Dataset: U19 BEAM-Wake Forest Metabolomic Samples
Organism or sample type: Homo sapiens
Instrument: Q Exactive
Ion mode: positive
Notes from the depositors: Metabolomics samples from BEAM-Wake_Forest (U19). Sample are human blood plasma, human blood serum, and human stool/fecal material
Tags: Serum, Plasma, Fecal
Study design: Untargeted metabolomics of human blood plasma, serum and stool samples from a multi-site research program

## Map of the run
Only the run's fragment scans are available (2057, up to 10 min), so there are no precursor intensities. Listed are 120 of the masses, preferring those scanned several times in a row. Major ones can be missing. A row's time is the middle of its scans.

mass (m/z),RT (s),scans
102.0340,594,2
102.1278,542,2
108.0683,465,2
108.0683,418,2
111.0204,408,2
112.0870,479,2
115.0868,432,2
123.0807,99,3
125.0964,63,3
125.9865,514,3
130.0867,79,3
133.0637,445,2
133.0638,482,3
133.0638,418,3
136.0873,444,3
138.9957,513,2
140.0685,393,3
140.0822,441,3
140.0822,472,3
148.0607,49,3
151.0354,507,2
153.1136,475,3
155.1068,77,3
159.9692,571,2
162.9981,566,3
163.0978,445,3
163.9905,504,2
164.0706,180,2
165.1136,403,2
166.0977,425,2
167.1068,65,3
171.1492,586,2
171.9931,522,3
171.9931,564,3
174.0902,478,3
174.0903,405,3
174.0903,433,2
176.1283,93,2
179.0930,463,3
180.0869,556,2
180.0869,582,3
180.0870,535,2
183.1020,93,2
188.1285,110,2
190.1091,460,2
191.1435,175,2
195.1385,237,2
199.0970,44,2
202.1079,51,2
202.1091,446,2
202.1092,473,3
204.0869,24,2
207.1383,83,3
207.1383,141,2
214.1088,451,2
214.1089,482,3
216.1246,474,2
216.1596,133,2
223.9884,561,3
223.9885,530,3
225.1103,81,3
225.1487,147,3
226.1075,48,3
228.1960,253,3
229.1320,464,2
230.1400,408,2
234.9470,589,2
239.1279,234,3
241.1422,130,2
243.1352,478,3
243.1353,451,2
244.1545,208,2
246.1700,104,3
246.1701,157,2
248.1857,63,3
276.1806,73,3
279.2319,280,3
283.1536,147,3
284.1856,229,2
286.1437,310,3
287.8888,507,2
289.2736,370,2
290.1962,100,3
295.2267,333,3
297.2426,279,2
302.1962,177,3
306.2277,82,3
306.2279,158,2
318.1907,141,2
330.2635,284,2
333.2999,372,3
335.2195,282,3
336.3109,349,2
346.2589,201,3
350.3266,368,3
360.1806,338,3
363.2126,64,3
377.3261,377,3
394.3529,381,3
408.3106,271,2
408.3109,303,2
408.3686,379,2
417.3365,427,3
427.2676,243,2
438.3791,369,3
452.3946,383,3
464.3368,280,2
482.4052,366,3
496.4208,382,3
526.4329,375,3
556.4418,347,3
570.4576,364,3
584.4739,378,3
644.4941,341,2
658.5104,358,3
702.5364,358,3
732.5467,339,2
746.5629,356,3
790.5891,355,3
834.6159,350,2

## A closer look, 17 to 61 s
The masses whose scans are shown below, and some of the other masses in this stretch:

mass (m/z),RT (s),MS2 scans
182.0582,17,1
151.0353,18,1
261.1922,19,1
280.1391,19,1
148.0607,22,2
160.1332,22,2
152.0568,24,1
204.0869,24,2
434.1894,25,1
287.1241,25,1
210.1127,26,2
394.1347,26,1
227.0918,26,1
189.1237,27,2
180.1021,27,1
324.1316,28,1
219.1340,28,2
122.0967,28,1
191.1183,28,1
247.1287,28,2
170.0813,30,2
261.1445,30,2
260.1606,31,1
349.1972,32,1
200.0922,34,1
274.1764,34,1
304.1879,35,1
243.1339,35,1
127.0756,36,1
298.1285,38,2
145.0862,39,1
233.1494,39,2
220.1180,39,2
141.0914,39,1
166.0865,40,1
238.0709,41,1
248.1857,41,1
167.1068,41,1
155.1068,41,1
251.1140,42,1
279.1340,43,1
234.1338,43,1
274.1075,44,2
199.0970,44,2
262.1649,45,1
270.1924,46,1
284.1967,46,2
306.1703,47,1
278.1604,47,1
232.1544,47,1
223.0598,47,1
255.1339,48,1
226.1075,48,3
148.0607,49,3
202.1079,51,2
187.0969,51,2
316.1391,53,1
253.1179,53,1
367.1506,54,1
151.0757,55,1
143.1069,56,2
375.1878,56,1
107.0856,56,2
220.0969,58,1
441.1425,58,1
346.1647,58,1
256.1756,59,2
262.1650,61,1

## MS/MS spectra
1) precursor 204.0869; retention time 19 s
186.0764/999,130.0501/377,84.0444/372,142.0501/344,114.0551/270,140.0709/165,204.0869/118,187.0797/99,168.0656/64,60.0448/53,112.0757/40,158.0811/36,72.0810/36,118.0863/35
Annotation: Ion C8H14NO5+, likely [M+H]+ of C8H13NO5; structure open. (p = 0.85). Likely class: Carboxylic acids and derivatives.
Annotated peaks: 60.0448 = C2H6NO+; 84.0444 = C4H6NO+; 114.0551 = C5H8NO2+ (loss of C3H6O3); 130.0501 = C5H8NO3+ (loss of C3H6O2); 140.0709 = C7H10NO2+ (loss of CH2O2 + H2O); 142.0501 = C6H8NO3+ (loss of C2H6O2); 168.0656 = C8H10NO3+ (loss of 2 H2O); 186.0764 = C8H12NO4+ (loss of H2O); 204.0869 = precursor

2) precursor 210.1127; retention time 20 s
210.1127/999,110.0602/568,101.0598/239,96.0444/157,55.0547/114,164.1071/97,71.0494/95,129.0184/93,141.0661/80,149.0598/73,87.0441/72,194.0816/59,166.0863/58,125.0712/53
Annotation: Ion C11H16NO3+, likely [M+H]+ of C11H15NO3; structure open. (p = 0.78).
Annotated peaks: 55.0547 = C4H7+; 71.0494 = C4H7O+; 87.0441 = C4H7O2+; 96.0444 = C5H6NO+; 101.0598 = C5H9O2+; 110.0602 = C6H8NO+; 149.0598 = C9H9O2+ (loss of C2H7NO); 164.1071 = C10H14NO+ (loss of CH2O2); 166.0863 = C9H12NO2+ (loss of C2H4O); 194.0816 = C10H12NO3+ (loss of CH4); 210.1127 = precursor

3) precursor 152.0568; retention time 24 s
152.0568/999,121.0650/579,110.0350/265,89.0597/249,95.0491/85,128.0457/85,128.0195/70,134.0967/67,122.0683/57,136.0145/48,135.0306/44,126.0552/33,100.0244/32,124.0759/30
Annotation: The ion is C5H6N5O+.

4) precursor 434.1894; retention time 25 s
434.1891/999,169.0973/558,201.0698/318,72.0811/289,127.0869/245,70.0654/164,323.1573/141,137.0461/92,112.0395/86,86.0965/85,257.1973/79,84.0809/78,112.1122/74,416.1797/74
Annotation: Ion C17H32N5O4S2+, likely [M+H]+ of C17H31N5O4S2; structure open. (p = 0.86).
Annotated peaks: 70.0654 = C4H8N+; 72.0811 = C4H10N+; 84.0809 = C5H10N+; 86.0965 = C5H12N+; 112.0395 = C5H6NO2+; 112.1122 = C7H14N+; 127.0869 = C6H11N2O+; 169.0973 = C8H13N2O2+; 257.1973 = C12H25N4O2+; 323.1573 = C12H27N4O2S2+; 416.1797 = C17H30N5O3S2+ (loss of H2O); 434.1891 = precursor

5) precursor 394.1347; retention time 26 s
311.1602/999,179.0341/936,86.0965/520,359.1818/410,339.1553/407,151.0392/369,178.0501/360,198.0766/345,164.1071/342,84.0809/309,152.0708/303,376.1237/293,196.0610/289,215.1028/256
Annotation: Ion C15H24NO11+, likely [M+H]+ of C15H23NO11; structure open. (p = 0.98).
Chance of each structure for C15H23NO11 [M+H]+: CC(=O)NC1C(O)CC(O)(C(=O)O)OC1C(OC(C)=O)C(O)COC(C)=O (13%); CC(=O)NC(C(O)CC(=O)C(=O)O)C(O)C(OC(C)=O)C(O)COC(C)=O (5%); something else (82%)
Annotated peaks: 84.0809 = C5H10N+; 86.0965 = C5H12N+; 151.0392 = C8H7O3+; 152.0708 = C8H10NO2+; 164.1071 = C10H14NO+; 178.0501 = C9H8NO3+; 179.0341 = C9H7O4+; 196.0610 = C9H10NO4+; 198.0766 = C9H12NO4+; 376.1237 = C15H22NO10+ (loss of H2O)

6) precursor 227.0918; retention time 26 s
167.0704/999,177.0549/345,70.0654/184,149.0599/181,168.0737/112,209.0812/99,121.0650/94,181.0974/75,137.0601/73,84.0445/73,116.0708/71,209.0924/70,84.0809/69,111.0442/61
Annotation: Neutral losses: C2H4O2 to 167.0704. Low-mass fragments fit 137.0601 C8H9O2+, 121.0650 C8H9O+, 116.0708 C5H10NO2+, 111.0442 C6H7O2+, 84.0809 C5H10N+, 84.0445 C4H6NO+, 70.0654 C4H8N+. Often a marker: 70.0654 (proline immonium); isomers are possible.

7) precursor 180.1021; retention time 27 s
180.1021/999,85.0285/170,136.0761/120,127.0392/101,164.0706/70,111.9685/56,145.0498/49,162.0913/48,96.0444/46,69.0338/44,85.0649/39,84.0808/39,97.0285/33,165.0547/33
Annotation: Neutral losses: H2O to 162.0913. Low-mass fragments fit 136.0761 C8H10NO+, 97.0285 C5H5O2+, 96.0444 C5H6NO+, 85.0649 C5H9O+, 85.0285 C4H5O2+, 84.0808 C5H10N+, 69.0338 C4H5O+. Often a marker: 136.0761 (tyrosine immonium), 84.0808 (lysine or pipecolate immonium); isomers are possible.

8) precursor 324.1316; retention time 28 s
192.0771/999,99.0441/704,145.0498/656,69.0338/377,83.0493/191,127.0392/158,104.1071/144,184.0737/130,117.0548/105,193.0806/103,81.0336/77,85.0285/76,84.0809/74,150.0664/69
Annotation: Low-mass fragments fit 145.0498 C6H9O4+, 127.0392 C6H7O3+, 117.0548 C5H9O3+, 104.1071 C5H14NO+, 99.0441 C5H7O2+, 85.0285 C4H5O2+, 84.0809 C5H10N+, 83.0493 C5H7O+, 81.0336 C5H5O+, 69.0338 C4H5O+. Ranked ion formulas (unconfirmed): C11H23N3O6P+, score 0.09.

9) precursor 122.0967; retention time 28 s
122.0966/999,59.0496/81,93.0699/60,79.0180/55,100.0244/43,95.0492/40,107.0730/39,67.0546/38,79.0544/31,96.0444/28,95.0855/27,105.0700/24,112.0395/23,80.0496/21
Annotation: The ion is C8H12N+. This scan alone may not settle the call.

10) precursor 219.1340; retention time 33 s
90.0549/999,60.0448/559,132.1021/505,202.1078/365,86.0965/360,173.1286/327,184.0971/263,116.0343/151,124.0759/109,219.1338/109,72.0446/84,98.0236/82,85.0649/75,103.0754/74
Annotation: Ion C9H19N2O4+, likely [M+H]+ of C9H18N2O4; structure open. (p = 0.95).
Chance of each structure for C9H18N2O4 [M+H]+: Pantothenamide, CC(C)(CO)C(O)C(=O)NCCC(N)=O (47%); CC(C)(CN)C(O)C(=O)NCCC(=O)O (4%); something else (49%)
Annotated peaks: 60.0448 = C2H6NO+; 72.0446 = C3H6NO+; 85.0649 = C5H9O+; 86.0965 = C5H12N+; 90.0549 = C3H8NO2+; 98.0236 = C4H4NO2+; 103.0754 = C5H11O2+; 116.0343 = C4H6NO3+; 124.0759 = C7H10NO+; 132.1021 = C6H14NO2+ (loss of C3H5NO2); 173.1286 = C8H17N2O2+ (loss of CH2O2); 184.0971 = C9H14NO3+ (loss of H2O + NH3); 202.1078 = C9H16NO4+ (loss of NH3); 219.1338 = precursor

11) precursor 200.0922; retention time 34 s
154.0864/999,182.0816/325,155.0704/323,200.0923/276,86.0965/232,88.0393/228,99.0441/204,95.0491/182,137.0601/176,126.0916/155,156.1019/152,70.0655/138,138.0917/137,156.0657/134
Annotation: The ion is C9H14NO4+. (p = 0.99).
Annotated peaks: 70.0655 = C4H8N+; 86.0965 = C5H12N+; 88.0393 = C3H6NO2+; 95.0491 = C6H7O+; 99.0441 = C5H7O2+; 126.0916 = C7H12NO+ (loss of C2H2O3); 137.0601 = C8H9O2+ (loss of CH5NO2); 138.0917 = C8H12NO+ (loss of CH2O3); 154.0864 = C8H12NO2+ (loss of CH2O2); 155.0704 = C8H11O3+ (loss of CH3NO); 156.0657 = C7H10NO3+ (loss of C2H4O); 156.1019 = C8H14NO2+ (loss of CO2); 182.0816 = C9H12NO3+ (loss of H2O); 200.0923 = precursor

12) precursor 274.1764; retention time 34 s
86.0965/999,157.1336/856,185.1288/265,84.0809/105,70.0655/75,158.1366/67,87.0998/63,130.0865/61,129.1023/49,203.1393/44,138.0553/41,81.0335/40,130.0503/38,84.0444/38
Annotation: Ion C12H24N3O4+, likely [M+H]+ of C12H23N3O4; structure open. (p = 0.98).
Annotated peaks: 70.0655 = C4H8N+; 81.0335 = C5H5O+; 84.0809 = C5H10N+; 86.0965 = C5H12N+; 129.1023 = C6H13N2O+; 130.0865 = C6H12NO2+; 138.0553 = C7H8NO2+; 157.1336 = C8H17N2O+; 185.1288 = C9H17N2O2+ (loss of C3H7NO2); 203.1393 = C9H19N2O3+ (loss of C3H5NO)

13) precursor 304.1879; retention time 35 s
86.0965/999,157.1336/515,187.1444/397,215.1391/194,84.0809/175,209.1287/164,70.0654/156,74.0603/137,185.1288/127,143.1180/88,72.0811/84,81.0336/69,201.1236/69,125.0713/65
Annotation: Ion C13H26N3O5+, likely [M+H]+ of C13H25N3O5; structure open. (p = 0.97).
Chance of each structure for C13H25N3O5 [M+H]+: Ile-Ala-Thr, CCC(C)C(N)C(=O)NC(C)C(=O)NC(C(=O)O)C(C)O (24%); Leu-Ala-Thr, CC(C)CC(N)C(=O)NC(C)C(=O)NC(C(=O)O)C(C)O (6%); something else (70%)
Annotated peaks: 70.0654 = C4H8N+; 72.0811 = C4H10N+; 74.0603 = C3H8NO+; 81.0336 = C5H5O+; 84.0809 = C5H10N+; 86.0965 = C5H12N+; 125.0713 = C6H9N2O+; 143.1180 = C7H15N2O+; 157.1336 = C8H17N2O+; 185.1288 = C9H17N2O2+; 187.1444 = C9H19N2O2+; 201.1236 = C9H17N2O3+; 209.1287 = C11H17N2O2+; 215.1391 = C10H19N2O3+ (loss of C3H7NO2)

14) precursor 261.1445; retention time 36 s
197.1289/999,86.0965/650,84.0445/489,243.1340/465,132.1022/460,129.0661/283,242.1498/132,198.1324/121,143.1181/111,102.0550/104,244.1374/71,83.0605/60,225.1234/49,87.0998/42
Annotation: Ion C11H21N2O5+, likely [M+H]+ of C11H20N2O5; structure open. (p = 0.98).
Chance of each structure for C11H20N2O5 [M+H]+: glutamylisoleucine, CCC(C)C(NC(=O)C(N)CCC(=O)O)C(=O)O (43%); Glu-Leu, CC(C)CC(NC(=O)C(N)CCC(=O)O)C(=O)O (3%); gamma-Glu-Ile, CCC(C)C(NC(=O)CCC(N)C(=O)O)C(=O)O (3%); something else (51%)
Annotated peaks: 83.0605 = C4H7N2+; 84.0445 = C4H6NO+; 86.0965 = C5H12N+; 102.0550 = C4H8NO2+; 129.0661 = C5H9N2O2+; 132.1022 = C6H14NO2+; 143.1181 = C7H15N2O+; 197.1289 = C10H17N2O2+ (loss of CH2O2 + H2O); 225.1234 = C11H17N2O3+ (loss of 2 H2O); 243.1340 = C11H19N2O4+ (loss of H2O)

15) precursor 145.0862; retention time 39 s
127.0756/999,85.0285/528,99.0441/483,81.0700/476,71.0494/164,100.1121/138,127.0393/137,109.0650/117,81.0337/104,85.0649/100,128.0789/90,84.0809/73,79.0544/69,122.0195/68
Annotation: Ion C7H13O3+, likely [M+H]+ of C7H12O3; structure open. (p = 0.96).
Chance of each structure for C7H12O3 [M+H]+: 3-(oxolan-2-yl)propanoic acid, O=C(O)CCC1CCCO1 (6%); 5-(2-hydroxypropyl)oxolan-2-one, CC(O)CC1CCC(=O)O1 (4%); something else (90%)
Annotated peaks: 71.0494 = C4H7O+ (loss of C3H6O2); 79.0544 = C6H7+; 81.0337 = C5H5O+; 81.0700 = C6H9+ (loss of CH2O2 + H2O); 85.0285 = C4H5O2+ (loss of C3H8O); 85.0649 = C5H9O+ (loss of C2H4O2); 99.0441 = C5H7O2+ (loss of C2H6O); 109.0650 = C7H9O+ (loss of 2 H2O); 127.0756 = C7H11O2+ (loss of H2O)

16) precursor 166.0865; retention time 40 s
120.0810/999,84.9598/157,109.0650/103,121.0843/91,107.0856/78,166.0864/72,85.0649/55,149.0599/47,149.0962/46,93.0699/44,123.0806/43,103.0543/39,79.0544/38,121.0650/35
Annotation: The ion is C9H12NO2+. (p = 1.00).
Annotated peaks: 85.0649 = C5H9O+ (loss of C4H3NO); 93.0699 = C7H9+ (loss of C2H3NO2); 107.0856 = C8H11+ (loss of CHNO2); 109.0650 = C7H9O+ (loss of C2H3NO); 120.0810 = C8H10N+ (loss of CH2O2); 123.0806 = C8H11O+ (loss of HNCO); 149.0599 = C9H9O2+ (loss of NH3); 166.0864 = precursor

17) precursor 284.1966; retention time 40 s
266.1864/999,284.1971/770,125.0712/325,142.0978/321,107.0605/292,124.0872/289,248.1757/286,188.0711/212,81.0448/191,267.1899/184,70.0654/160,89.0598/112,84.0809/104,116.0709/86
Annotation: Ion C14H26N3O3+, likely [M+H]+ of C14H25N3O3; structure open. (p = 0.89).
Chance of each structure for C14H25N3O3 [M+H]+: CCCCCC(O)CC(=O)NC(CO)Cc1cnc[nH]1 (in silico) (6%); O=C(CCCCCCCO)NC(CO)Cc1cnc[nH]1 (in silico) (3%); CCC(O)CCCCC(=O)NC(CO)Cc1cnc[nH]1 (in silico) (3%); something else (88%)
Annotated peaks: 70.0654 = C4H8N+; 81.0448 = C4H5N2+; 84.0809 = C5H10N+; 107.0605 = C6H7N2+; 116.0709 = C5H10NO2+; 124.0872 = C6H10N3+; 125.0712 = C6H9N2O+; 142.0978 = C6H12N3O+; 248.1757 = C14H22N3O+ (loss of 2 H2O); 266.1864 = C14H24N3O2+ (loss of H2O); 284.1971 = precursor

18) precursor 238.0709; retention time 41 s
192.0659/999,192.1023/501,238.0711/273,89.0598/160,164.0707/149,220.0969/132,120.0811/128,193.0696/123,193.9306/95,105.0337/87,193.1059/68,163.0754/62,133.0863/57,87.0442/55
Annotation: Ion C11H12NO5+, likely [M+H]+ of C11H11NO5; structure open. (p = 0.91).
Annotated peaks: 87.0442 = C4H7O2+; 105.0337 = C7H5O+; 120.0811 = C8H10N+; 163.0754 = C10H11O2+ (loss of CHNO3); 164.0707 = C9H10NO2+ (loss of C2H2O3); 192.0659 = C10H10NO3+ (loss of CH2O2); 238.0711 = precursor

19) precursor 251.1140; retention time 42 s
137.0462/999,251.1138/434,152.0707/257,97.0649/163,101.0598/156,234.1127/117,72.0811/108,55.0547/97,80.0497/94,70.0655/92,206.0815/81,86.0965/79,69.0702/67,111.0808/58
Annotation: Ion C11H15N4O3+, likely [M+H]+ of C11H14N4O3; structure open. (p = 0.98).
Chance of each structure for C11H14N4O3 [M+H]+: O=c1[nH]cnc2c1ncn2C1CC(CO)C1CO (7%); Aristeromycin M, CC1CC(n2cnc3c(=O)[nH]cnc32)C(O)C1O (5%); something else (88%)
Annotated peaks: 55.0547 = C4H7+; 69.0702 = C5H9+; 70.0655 = C4H8N+; 72.0811 = C4H10N+; 80.0497 = C5H6N+; 86.0965 = C5H12N+; 97.0649 = C6H9O+; 101.0598 = C5H9O2+; 111.0808 = C7H11O+; 137.0462 = C5H5N4O+; 152.0707 = C8H10NO2+ (loss of C3H5N3O); 251.1138 = precursor

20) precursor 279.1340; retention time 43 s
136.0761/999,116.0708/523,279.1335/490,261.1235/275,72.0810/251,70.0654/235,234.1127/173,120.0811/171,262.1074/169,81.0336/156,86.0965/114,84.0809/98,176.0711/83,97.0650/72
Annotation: Ion C14H19N2O4+, likely [M+H]+ of C14H18N2O4; structure open. (p = 0.95).
Annotated peaks: 70.0654 = C4H8N+; 72.0810 = C4H10N+; 81.0336 = C5H5O+; 84.0809 = C5H10N+; 86.0965 = C5H12N+; 97.0650 = C6H9O+; 116.0708 = C5H10NO2+; 120.0811 = C8H10N+; 136.0761 = C8H10NO+; 176.0711 = C10H10NO2+; 234.1127 = C13H16NO3+ (loss of CH3NO); 261.1235 = C14H17N2O3+ (loss of H2O); 262.1074 = C14H16NO4+ (loss of NH3); 279.1335 = precursor

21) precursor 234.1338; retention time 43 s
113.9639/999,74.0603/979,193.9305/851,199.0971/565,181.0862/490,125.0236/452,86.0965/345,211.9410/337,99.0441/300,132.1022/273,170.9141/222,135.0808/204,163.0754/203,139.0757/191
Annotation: Best ion formula, uncertain: C10H20NO5+. (p = 0.56).
Annotated peaks: 74.0603 = C3H8NO+; 86.0965 = C5H12N+; 99.0441 = C5H7O2+; 125.0236 = C6H5O3+; 132.1022 = C6H14NO2+; 135.0808 = C9H11O+; 139.0757 = C8H11O2+; 163.0754 = C10H11O2+; 181.0862 = C10H13O3+ (loss of 2 H2O + NH3); 199.0971 = C10H15O4+ (loss of H2O + NH3)

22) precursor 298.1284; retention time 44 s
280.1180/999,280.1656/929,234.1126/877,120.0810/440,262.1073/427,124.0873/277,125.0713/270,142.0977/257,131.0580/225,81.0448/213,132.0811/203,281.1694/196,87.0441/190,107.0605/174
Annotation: Ion C14H20NO6+, likely [M+H]+ of C14H19NO6; structure open. (p = 0.93).
Chance of each structure for C14H19NO6 [M+H]+: O=C(O)C(Cc1ccccc1)NCC1(O)OCC(O)C1O (8%); O=C(O)C(Cc1ccccc1)NCC(=O)C(O)C(O)CO (6%); something else (86%)
Annotated peaks: 87.0441 = C4H7O2+; 120.0810 = C8H10N+; 132.0811 = C9H10N+; 234.1126 = C13H16NO3+ (loss of CH2O2 + H2O); 262.1073 = C14H16NO4+ (loss of 2 H2O); 280.1180 = C14H18NO5+ (loss of H2O)

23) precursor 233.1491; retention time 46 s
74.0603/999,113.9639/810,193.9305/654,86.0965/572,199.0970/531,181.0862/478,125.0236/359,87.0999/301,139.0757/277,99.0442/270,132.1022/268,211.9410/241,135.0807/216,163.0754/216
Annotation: Ion C10H21N2O4+, likely [M+H]+ of C10H20N2O4; structure open. (p = 0.86).
Annotated peaks: 74.0603 = C3H8NO+; 86.0965 = C5H12N+; 99.0442 = C5H7O2+; 125.0236 = C6H5O3+; 132.1022 = C6H14NO2+; 135.0807 = C9H11O+; 139.0757 = C8H11O2+

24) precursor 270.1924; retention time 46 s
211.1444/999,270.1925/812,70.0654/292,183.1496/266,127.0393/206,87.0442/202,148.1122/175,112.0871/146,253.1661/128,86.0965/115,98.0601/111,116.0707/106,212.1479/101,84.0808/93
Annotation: Ion C12H24N5O2+, likely [M+H]+ of C12H23N5O2; structure open. (p = 0.76).
Chance of each structure for C12H23N5O2 [M+H]+: cyclo(L-Leu-Arg), CC(C)CC1NC(=O)C(CCCNC(=N)N)NC1=O (32%); CCC(C)C1NC(=O)C(CCCNC(=N)N)NC1=O (in silico) (5%); something else (63%)
Annotated peaks: 70.0654 = C4H8N+; 84.0808 = C5H10N+; 86.0965 = C5H12N+; 87.0442 = C4H7O2+; 98.0601 = C5H8NO+; 112.0871 = C5H10N3+; 116.0707 = C5H10NO2+; 148.1122 = C10H14N+; 183.1496 = C10H19N2O+ (loss of C2H5N3O); 211.1444 = C11H19N2O2+ (loss of CH5N3); 253.1661 = C12H21N4O2+ (loss of NH3); 270.1925 = precursor

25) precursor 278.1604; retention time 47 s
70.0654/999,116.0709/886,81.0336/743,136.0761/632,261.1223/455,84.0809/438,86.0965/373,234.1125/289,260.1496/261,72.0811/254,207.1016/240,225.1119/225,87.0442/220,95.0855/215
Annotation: Best ion formula, uncertain: C12H24NO6+. (p = 0.68).
Annotated peaks: 70.0654 = C4H8N+; 72.0811 = C4H10N+; 81.0336 = C5H5O+; 84.0809 = C5H10N+; 86.0965 = C5H12N+; 87.0442 = C4H7O2+; 95.0855 = C7H11+; 116.0709 = C5H10NO2+; 136.0761 = C8H10NO+; 207.1016 = C12H15O3+; 225.1119 = C12H17O4+ (loss of 2 H2O + NH3); 260.1496 = C12H22NO5+ (loss of H2O)

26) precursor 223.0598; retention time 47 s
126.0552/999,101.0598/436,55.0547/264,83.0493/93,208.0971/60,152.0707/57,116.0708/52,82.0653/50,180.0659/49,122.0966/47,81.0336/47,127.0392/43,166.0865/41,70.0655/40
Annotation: Low-mass fragments fit 116.0708 C5H10NO2+, 101.0598 C5H9O2+, 83.0493 C5H7O+, 55.0547 C4H7+.

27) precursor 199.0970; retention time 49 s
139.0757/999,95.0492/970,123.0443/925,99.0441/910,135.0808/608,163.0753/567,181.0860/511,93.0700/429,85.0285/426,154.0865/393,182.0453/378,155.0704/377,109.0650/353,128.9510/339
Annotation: Level 4: C10H15O4+.
Annotated peaks: 85.0285 = C4H5O2+; 93.0700 = C7H9+; 95.0492 = C6H7O+; 99.0441 = C5H7O2+; 109.0650 = C7H9O+ (loss of C3H6O3); 123.0443 = C7H7O2+ (loss of C3H8O2); 135.0808 = C9H11O+ (loss of CH2O2 + H2O); 139.0757 = C8H11O2+ (loss of C2H4O2); 155.0704 = C8H11O3+ (loss of C2H4O); 163.0753 = C10H11O2+ (loss of 2 H2O); 181.0860 = C10H13O3+ (loss of H2O)

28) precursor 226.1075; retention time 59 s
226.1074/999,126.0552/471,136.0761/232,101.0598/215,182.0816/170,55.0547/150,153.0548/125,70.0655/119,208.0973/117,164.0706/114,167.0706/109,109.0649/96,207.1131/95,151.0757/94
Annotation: Ion C11H16NO4+, likely [M+H]+ of C11H15NO4; structure open. (p = 0.91).
Annotated peaks: 55.0547 = C4H7+; 70.0655 = C4H8N+; 101.0598 = C5H9O2+; 109.0649 = C7H9O+; 126.0552 = C6H8NO2+; 136.0761 = C8H10NO+ (loss of C3H6O3); 151.0757 = C9H11O2+ (loss of C2H5NO2); 153.0548 = C8H9O3+ (loss of C3H7NO); 164.0706 = C9H10NO2+ (loss of C2H6O2); 167.0706 = C9H11O3+ (loss of C2H5NO); 182.0816 = C9H12NO3+ (loss of C2H4O); 208.0973 = C11H14NO3+ (loss of H2O); 226.1074 = precursor

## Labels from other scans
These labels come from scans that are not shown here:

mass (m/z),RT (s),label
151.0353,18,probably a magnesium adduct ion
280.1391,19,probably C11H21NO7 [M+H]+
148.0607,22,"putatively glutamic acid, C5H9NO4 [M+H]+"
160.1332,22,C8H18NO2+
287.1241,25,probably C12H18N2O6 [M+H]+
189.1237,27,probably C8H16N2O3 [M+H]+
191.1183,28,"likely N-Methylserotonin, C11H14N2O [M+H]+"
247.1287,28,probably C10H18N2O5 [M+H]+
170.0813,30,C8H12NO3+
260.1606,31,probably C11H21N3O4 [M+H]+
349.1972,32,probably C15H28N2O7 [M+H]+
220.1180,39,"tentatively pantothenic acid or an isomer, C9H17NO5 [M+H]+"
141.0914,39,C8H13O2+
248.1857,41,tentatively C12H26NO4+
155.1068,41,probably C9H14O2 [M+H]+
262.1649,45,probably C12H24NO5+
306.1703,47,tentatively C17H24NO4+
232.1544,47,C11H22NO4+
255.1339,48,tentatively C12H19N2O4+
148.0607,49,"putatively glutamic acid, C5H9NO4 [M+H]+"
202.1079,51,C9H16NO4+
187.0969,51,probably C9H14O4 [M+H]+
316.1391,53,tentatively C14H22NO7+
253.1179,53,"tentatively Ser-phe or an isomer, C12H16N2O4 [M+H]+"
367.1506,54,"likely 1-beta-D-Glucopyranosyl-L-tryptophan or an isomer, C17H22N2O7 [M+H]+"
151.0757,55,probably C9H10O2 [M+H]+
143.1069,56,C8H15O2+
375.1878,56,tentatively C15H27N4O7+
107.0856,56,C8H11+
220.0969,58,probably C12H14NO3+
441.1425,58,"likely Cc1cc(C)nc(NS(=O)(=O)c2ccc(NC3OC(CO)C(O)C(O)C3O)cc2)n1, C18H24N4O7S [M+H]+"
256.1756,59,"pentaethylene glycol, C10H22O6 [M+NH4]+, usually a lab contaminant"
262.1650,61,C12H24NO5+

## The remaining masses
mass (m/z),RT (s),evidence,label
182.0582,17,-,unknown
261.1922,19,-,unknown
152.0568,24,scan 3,probably C5H6N5O+
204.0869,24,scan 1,probably C8H13NO5 [M+H]+
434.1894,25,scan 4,probably C17H31N5O4S2 [M+H]+
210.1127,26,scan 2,probably C11H15NO3 [M+H]+
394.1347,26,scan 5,probably C15H23NO11 [M+H]+
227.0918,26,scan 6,unknown
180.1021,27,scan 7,unknown
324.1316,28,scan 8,unknown
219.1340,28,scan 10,probably C9H18N2O4 [M+H]+
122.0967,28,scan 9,probably C8H12N+
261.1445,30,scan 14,probably C11H20N2O5 [M+H]+
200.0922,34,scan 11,C9H14NO4+
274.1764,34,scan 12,probably C12H23N3O4 [M+H]+
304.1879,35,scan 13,probably C13H25N3O5 [M+H]+
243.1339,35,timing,probably [M+H-NH3]+ of the molecule that gives 260.1606 (C11H21N3O4)
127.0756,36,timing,probably [M+H-H2O]+ of the molecule that gives 145.0862 (C7H12O3)
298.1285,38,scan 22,probably C14H19NO6 [M+H]+
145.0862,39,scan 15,probably C7H12O3 [M+H]+
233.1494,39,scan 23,probably C10H20N2O4 [M+H]+
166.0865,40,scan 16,C9H12NO2+
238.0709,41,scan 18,probably C11H11NO5 [M+H]+
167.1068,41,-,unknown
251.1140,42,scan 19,probably C11H14N4O3 [M+H]+
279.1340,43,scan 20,probably C14H18N2O4 [M+H]+
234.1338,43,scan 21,tentatively C10H20NO5+
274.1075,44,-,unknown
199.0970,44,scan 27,C10H15O4+
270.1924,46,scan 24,probably C12H23N5O2 [M+H]+
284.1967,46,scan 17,probably C14H25N3O3 [M+H]+
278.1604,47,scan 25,tentatively C12H24NO6+
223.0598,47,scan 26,unknown
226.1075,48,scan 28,probably C11H15NO4 [M+H]+
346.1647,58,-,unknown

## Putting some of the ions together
- At 31 s, 2 masses probably come from one molecule, C11H21N3O4: 260.1606 [M+H]+ and 243.1339 [M+H-NH3]+.
- At 39 s, 2 masses probably come from one molecule, C7H12O3: 145.0862 [M+H]+ and 127.0756 [M+H-H2O]+.